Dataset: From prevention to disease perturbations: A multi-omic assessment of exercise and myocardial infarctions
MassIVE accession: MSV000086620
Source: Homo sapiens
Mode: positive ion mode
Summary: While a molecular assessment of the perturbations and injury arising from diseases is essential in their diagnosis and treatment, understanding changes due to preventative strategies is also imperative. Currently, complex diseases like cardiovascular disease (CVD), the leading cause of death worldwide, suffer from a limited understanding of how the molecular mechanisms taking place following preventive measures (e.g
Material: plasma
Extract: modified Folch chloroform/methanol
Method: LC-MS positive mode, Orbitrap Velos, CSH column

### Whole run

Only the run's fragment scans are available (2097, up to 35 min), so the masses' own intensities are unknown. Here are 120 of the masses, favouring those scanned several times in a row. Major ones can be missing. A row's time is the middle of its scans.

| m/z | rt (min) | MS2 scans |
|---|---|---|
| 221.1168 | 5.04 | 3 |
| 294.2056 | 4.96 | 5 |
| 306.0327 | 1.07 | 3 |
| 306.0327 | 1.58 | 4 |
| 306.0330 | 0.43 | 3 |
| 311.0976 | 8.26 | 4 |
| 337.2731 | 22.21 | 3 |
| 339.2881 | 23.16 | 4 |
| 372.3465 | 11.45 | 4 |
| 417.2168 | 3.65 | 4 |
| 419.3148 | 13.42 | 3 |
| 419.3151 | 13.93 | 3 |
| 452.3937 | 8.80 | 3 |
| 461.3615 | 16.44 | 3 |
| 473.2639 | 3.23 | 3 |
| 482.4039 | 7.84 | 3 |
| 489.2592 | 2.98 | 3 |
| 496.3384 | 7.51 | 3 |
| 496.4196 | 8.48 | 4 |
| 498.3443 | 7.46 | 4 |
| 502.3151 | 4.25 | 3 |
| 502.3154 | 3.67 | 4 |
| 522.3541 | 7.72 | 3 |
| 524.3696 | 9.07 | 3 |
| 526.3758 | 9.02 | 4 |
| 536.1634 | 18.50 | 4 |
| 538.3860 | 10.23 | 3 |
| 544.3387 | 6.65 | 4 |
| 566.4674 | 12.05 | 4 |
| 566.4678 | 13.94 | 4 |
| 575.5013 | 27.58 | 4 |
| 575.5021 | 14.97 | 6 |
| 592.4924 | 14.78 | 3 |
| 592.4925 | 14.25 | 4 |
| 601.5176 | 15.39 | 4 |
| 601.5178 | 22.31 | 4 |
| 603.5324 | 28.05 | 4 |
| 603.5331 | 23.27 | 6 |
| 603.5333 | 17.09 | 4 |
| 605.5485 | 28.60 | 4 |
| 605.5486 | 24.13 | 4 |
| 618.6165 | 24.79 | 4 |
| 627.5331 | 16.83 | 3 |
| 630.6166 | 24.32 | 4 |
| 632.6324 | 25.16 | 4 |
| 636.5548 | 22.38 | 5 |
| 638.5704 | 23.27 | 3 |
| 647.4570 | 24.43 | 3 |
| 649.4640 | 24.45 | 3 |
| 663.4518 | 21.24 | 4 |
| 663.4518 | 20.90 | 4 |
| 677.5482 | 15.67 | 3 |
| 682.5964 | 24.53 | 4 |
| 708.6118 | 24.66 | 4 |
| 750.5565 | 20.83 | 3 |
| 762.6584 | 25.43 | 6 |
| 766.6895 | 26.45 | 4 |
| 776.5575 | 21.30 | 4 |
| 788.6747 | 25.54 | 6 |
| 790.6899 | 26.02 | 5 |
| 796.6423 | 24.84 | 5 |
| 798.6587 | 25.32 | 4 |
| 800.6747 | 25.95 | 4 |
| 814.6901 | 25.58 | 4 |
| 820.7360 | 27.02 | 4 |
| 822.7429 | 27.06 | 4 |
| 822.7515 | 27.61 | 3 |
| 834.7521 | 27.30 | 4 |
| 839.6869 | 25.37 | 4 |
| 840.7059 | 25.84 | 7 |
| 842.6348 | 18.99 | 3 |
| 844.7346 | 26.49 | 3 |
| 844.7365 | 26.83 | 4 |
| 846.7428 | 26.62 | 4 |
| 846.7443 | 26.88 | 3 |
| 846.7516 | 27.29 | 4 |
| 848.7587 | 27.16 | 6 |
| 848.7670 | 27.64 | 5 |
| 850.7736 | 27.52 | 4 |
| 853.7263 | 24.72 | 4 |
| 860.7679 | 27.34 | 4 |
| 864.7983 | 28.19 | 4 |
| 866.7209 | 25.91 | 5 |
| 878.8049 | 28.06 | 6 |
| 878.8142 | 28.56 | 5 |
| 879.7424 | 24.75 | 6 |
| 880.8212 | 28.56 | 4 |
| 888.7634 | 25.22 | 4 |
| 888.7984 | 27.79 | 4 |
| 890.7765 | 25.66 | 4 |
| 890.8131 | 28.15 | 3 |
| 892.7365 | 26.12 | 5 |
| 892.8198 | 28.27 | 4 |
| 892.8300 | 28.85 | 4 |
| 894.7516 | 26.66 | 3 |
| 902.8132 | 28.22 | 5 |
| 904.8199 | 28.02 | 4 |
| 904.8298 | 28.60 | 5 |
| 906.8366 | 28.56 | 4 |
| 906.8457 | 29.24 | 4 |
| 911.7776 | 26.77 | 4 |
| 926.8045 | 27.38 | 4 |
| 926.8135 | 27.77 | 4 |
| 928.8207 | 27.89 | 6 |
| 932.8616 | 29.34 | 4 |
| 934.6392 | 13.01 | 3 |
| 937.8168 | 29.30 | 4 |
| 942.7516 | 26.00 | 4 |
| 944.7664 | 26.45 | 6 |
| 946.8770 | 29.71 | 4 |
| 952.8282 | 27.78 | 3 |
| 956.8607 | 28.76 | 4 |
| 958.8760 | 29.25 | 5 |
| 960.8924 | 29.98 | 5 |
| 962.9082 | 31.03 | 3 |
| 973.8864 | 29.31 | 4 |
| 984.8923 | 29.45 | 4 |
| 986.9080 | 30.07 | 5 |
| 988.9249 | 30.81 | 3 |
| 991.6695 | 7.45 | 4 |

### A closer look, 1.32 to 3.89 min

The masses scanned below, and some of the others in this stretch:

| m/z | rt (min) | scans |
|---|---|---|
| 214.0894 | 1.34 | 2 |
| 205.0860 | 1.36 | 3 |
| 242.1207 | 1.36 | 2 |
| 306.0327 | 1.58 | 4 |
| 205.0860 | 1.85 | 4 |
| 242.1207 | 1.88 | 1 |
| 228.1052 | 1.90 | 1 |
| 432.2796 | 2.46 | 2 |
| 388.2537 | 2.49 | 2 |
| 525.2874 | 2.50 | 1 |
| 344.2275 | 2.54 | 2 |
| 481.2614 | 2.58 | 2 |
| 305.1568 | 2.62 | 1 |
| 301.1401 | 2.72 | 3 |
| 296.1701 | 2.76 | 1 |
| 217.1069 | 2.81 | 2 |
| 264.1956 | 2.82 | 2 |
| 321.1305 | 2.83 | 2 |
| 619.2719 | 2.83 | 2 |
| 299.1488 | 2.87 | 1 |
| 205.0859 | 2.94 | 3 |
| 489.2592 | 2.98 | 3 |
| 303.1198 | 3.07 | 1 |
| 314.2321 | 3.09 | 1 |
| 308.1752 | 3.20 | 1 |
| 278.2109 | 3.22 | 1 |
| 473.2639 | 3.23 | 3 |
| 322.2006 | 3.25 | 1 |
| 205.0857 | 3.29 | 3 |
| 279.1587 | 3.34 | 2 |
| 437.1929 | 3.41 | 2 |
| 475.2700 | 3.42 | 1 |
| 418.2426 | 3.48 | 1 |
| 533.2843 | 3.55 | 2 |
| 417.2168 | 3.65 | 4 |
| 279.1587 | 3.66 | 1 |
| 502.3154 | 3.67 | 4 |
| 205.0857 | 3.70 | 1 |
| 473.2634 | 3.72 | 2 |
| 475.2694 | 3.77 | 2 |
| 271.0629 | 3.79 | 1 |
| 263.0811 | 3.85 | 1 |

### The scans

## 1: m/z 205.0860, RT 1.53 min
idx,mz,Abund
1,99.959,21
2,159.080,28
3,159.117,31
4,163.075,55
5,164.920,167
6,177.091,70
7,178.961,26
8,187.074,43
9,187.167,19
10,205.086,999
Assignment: Tentative composition C12H13O3+.

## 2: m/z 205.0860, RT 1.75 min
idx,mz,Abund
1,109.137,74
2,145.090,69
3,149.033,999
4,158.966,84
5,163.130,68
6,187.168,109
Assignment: Tentative composition C12H13O3+. A better scan would help confirm this. Much of the strong signal is not assigned to this ion.

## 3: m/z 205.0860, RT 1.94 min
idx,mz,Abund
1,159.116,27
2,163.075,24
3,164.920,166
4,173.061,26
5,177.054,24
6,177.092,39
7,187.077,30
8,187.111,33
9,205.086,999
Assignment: Tentative composition C12H13O3+.

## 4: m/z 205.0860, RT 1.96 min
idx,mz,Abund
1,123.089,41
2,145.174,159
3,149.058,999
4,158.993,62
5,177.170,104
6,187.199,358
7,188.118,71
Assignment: Tentative composition C12H13O3+. A better scan would help confirm this. Much of the strong signal is not assigned to this ion.

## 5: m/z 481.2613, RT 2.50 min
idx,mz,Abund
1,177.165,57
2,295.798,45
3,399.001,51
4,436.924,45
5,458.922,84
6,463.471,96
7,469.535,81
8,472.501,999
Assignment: Tentative composition C20H42NaO11+. Another ion of the same compound would help confirm this.

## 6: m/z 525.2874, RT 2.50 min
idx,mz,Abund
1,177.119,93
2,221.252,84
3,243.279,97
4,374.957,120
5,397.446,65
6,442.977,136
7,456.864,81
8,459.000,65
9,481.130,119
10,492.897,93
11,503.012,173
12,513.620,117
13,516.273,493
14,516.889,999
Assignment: The ion is C22H46NaO12+. Another ion of the same compound would help confirm this.

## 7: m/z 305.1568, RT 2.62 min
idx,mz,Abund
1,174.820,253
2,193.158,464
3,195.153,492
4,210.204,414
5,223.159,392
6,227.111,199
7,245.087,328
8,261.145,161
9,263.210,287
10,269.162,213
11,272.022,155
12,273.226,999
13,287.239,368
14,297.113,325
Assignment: Tentative composition C12H26NaO7+. Another ion of the same compound would help confirm this. Much of the strong signal is not assigned to this ion.

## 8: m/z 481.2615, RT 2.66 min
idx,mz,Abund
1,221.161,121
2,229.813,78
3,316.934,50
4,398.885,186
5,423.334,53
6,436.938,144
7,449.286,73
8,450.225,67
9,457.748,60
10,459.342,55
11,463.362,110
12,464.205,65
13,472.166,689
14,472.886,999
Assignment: Tentative composition C20H42NaO11+. Another ion of the same compound would help confirm this. Much of the strong signal is not assigned to this ion.

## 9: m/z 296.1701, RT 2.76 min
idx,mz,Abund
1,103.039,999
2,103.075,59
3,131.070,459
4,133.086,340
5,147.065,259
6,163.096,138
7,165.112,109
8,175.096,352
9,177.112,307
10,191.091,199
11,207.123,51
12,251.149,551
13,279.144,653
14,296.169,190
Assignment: Tentatively 1,4,7,10,13,16-hexaoxacyclooctadecan-2-one, O=C1COCCOCCOCCOCCOCCO1 (C12H22O7, [M+NH4]+).
Ranked candidates for C12H22O7 [M+NH4]+: 1,4,7,10,13,16-hexaoxacyclooctadecan-2-one, O=C1COCCOCCOCCOCCOCCO1, p=52%; 2-(1,4,7,10,13-pentaoxacyclopentadec-2-yl)acetic acid, O=C(O)CC1COCCOCCOCCOCCO1, p=6%; other, p=42%
Peak assignments: 296.169 = C12H26NO7+ precursor; 279.144 = C12H23O7+; 251.149 = C11H23O6+; 207.123 = C9H19O5+; 191.091 = C8H15O5+; 177.112 = C8H17O4+; 175.096 = C8H15O4+; 165.112 = C7H17O4+; 163.096 = C7H15O4+; 147.065 = C6H11O4+; 133.086 = C6H13O3+; 131.070 = C6H11O3+; 103.075 = C5H11O2+; 103.039 = C4H7O3+

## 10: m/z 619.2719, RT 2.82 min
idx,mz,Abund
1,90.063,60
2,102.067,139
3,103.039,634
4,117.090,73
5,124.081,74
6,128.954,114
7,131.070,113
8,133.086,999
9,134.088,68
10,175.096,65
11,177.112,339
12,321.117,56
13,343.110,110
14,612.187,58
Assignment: By mass alone: 133.086 C6H13O3+, 131.070 C6H11O3+, 103.039 C4H7O3+. Often a marker: 133.086 (polyethylene glycol unit); isomers are possible. Formula: undetermined. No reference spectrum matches.

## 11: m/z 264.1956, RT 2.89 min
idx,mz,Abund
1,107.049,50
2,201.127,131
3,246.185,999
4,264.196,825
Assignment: C16H25NO2, seen as [M+H]+; assigned to Desvenlafaxine, CN(C)CC(c1ccc(O)cc1)C1(O)CCCCC1.
Ranked candidates for C16H25NO2 [M+H]+: Desvenlafaxine, CN(C)CC(c1ccc(O)cc1)C1(O)CCCCC1, p=91%; other, p=9%
Peak assignments: 264.196 = C16H26NO2+ precursor; 246.185 = C16H24NO+; 201.127 = C14H17O+; 107.049 = C7H7O+

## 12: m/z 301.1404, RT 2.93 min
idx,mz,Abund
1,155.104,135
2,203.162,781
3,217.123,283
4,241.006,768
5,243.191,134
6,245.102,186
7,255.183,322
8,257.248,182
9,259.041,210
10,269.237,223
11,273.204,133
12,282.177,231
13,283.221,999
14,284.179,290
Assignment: The ion is C16H22NaO4+. Another ion of the same compound would help confirm this. Much of the strong signal is not assigned to this ion.

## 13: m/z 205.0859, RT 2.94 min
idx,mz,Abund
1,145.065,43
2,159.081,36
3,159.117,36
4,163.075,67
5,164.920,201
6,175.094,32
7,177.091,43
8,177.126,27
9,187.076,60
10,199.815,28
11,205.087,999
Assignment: Tentative composition C12H13O3+.

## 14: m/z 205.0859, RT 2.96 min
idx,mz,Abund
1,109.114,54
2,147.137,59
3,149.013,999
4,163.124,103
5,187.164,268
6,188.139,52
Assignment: Tentative composition C12H13O3+. A better scan would help confirm this. Much of the strong signal is not assigned to this ion.

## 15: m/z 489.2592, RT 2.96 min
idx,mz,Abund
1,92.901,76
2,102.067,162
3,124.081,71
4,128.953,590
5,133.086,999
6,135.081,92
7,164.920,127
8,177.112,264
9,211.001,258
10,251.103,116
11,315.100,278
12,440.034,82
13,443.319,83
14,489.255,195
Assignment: By mass alone: 133.086 C6H13O3+. Often a marker: 133.086 (polyethylene glycol unit); isomers are possible. Formula: undetermined. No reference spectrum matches.

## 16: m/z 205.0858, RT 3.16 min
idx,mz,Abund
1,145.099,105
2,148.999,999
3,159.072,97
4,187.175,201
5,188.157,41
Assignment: Tentative composition C12H13O3+. A better scan would help confirm this. Much of the strong signal is not assigned to this ion.

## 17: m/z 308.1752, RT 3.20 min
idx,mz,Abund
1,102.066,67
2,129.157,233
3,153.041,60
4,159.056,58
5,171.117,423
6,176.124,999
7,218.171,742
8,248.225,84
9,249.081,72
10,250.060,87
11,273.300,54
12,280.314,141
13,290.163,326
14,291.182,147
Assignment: By mass alone: 171.117 C13H15+, 102.066 C3H8N3O+. Formula: undetermined. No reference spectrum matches.

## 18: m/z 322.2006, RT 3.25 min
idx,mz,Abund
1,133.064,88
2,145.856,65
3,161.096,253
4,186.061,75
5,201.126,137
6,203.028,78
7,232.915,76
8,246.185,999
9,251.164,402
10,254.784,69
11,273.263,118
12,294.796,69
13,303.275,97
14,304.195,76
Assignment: The ion is C18H28NO4+.
Peak assignments: 251.164 = C15H23O3+; 246.185 = C16H24NO+; 201.126 = C14H17O+; 161.096 = C11H13O+; 133.064 = C9H9O+

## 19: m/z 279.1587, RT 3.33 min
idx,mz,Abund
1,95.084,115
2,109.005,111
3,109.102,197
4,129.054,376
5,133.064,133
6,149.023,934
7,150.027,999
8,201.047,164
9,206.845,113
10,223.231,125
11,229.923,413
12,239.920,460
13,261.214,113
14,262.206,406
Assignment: The ion is C16H23O4+. A better scan would help confirm this.

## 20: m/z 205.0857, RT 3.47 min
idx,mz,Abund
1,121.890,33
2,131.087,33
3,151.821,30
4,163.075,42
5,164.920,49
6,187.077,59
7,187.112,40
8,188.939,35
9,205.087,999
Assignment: Tentative composition C12H13O3+. A better scan would help confirm this.

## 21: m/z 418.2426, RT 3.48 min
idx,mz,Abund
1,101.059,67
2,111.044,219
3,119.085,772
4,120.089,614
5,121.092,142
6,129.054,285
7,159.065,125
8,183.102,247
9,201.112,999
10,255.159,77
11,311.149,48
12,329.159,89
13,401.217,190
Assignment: The ion is C20H36NO8+.
Peak assignments: 401.217 = C20H33O8+; 329.159 = C16H25O7+; 255.159 = C14H23O4+; 201.112 = C10H17O4+; 183.102 = C10H15O3+; 159.065 = C7H11O4+; 129.054 = C6H9O3+; 119.085 = C9H11+; 111.044 = C6H7O2+; 101.059 = C5H9O2+

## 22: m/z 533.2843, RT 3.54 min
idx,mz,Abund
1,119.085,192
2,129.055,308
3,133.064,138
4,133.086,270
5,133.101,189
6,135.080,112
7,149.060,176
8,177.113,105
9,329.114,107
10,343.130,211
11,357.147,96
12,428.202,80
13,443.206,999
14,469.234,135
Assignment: By mass alone: 135.080 C9H11O+, 133.101 C10H13+, 133.086 C6H13O3+, 129.055 C6H9O3+, 119.085 C9H11+. Often a marker: 133.086 (polyethylene glycol unit); isomers are possible. Formula: undetermined. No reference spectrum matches.

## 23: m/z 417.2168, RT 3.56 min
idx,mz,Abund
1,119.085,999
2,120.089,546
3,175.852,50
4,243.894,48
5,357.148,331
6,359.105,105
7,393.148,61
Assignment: By mass alone: 119.085 C9H11+. Formula candidates: C26H29N2O3+, score 0.30. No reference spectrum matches.

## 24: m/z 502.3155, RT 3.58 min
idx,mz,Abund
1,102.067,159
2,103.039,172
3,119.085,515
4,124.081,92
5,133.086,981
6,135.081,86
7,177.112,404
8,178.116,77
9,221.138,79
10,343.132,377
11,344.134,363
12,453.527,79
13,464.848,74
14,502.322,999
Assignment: By mass alone: 133.086 C6H13O3+, 119.085 C9H11+, 103.039 C4H7O3+. Often a marker: 133.086 (polyethylene glycol unit); isomers are possible. Formula: undetermined. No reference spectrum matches.

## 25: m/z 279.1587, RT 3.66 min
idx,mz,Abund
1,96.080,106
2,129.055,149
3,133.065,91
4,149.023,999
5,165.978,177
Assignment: C16H23O4+; most likely C16H22O4 as [M+H]+. No structure assigned.
Ranked candidates for C16H22O4 [M+H]+: Dibutyl phthalate, CCCCOC(=O)c1ccccc1C(=O)OCCCC, p=22%; Diisobutyl phthalate, CC(C)COC(=O)c1ccccc1C(=O)OCC(C)C, p=5%; other, p=73%
Peak assignments: 149.023 = C8H5O3+; 133.065 = C9H9O+; 129.055 = C6H9O3+

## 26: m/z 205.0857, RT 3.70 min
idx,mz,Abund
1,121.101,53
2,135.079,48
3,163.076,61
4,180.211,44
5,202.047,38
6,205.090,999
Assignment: Tentative composition C12H13O3+. A better scan would help confirm this.

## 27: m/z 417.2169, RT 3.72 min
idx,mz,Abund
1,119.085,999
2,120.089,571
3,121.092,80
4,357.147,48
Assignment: By mass alone: 119.085 C9H11+. Formula candidates: C26H29N2O3+, score 0.36. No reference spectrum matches.

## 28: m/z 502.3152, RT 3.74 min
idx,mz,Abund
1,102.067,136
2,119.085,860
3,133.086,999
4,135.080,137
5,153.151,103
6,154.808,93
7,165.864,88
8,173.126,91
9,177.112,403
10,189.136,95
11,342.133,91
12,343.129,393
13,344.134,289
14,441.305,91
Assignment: By mass alone: 133.086 C6H13O3+, 119.085 C9H11+. Often a marker: 133.086 (polyethylene glycol unit); isomers are possible. Formula: undetermined. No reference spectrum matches.

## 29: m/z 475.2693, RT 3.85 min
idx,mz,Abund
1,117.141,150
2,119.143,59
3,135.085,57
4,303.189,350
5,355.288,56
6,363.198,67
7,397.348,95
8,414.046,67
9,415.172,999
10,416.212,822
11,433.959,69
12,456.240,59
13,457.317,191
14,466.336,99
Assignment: Tentative composition C28H35N4O3+. A better scan would help confirm this. Much of the strong signal is not assigned to this ion.

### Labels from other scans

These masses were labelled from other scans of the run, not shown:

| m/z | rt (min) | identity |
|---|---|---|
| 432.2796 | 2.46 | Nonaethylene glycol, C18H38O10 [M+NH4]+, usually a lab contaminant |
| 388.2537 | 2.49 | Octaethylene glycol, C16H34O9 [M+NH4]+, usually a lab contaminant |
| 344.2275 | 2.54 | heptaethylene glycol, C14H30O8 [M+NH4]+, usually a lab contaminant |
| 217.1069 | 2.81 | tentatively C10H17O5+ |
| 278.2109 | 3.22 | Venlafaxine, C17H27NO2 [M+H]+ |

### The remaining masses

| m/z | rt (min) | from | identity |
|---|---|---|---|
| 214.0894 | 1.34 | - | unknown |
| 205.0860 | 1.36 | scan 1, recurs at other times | tentatively C12H13O3+ (perhaps background, or a peak's tail) |
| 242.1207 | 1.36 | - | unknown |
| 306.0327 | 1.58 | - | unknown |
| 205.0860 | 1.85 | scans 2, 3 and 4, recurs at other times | tentatively C12H13O3+ (the spectrum may be mixed) (perhaps background, or a peak's tail) |
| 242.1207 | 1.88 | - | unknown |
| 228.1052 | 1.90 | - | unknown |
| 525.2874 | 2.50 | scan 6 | probably C22H46NaO12+ |
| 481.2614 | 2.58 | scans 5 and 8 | tentatively C20H42NaO11+ |
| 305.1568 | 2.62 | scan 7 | tentatively C12H26NaO7+ (the spectrum may be mixed) |
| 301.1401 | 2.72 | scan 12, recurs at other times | probably C16H22NaO4+ (the spectrum may be mixed) (perhaps background, or a peak's tail) |
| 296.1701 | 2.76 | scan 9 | tentatively 1,4,7,10,13,16-hexaoxacyclooctadecan-2-one, C12H22O7 [M+NH4]+, usually a lab contaminant |
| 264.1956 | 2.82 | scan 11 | Desvenlafaxine, C16H25NO2 [M+H]+ |
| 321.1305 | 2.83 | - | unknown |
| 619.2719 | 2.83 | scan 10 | unknown |
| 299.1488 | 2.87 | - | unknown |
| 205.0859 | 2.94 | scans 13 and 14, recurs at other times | tentatively C12H13O3+ (perhaps background, or a peak's tail) |
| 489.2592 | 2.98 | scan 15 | unknown |
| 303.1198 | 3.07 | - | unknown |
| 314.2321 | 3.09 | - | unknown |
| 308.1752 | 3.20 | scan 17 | unknown |
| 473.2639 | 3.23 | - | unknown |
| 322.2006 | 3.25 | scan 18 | C18H28NO4+ |
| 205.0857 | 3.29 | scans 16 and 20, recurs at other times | tentatively C12H13O3+ (the spectrum may be mixed) (perhaps background, or a peak's tail) |
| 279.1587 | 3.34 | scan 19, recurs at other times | probably C16H23O4+ (perhaps background, or a peak's tail) |
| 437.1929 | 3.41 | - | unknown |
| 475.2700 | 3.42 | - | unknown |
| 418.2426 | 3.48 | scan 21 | C20H36NO8+ |
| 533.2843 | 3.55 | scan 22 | unknown |
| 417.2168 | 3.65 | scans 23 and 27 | unknown |
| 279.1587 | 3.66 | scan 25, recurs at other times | probably C16H22O4 [M+H]+ (perhaps background, or a peak's tail) |
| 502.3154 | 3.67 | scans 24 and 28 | unknown |
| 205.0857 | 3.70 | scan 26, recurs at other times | tentatively C12H13O3+ (perhaps background, or a peak's tail) |
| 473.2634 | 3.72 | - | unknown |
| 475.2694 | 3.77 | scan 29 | tentatively C28H35N4O3+ (the spectrum may be mixed) |
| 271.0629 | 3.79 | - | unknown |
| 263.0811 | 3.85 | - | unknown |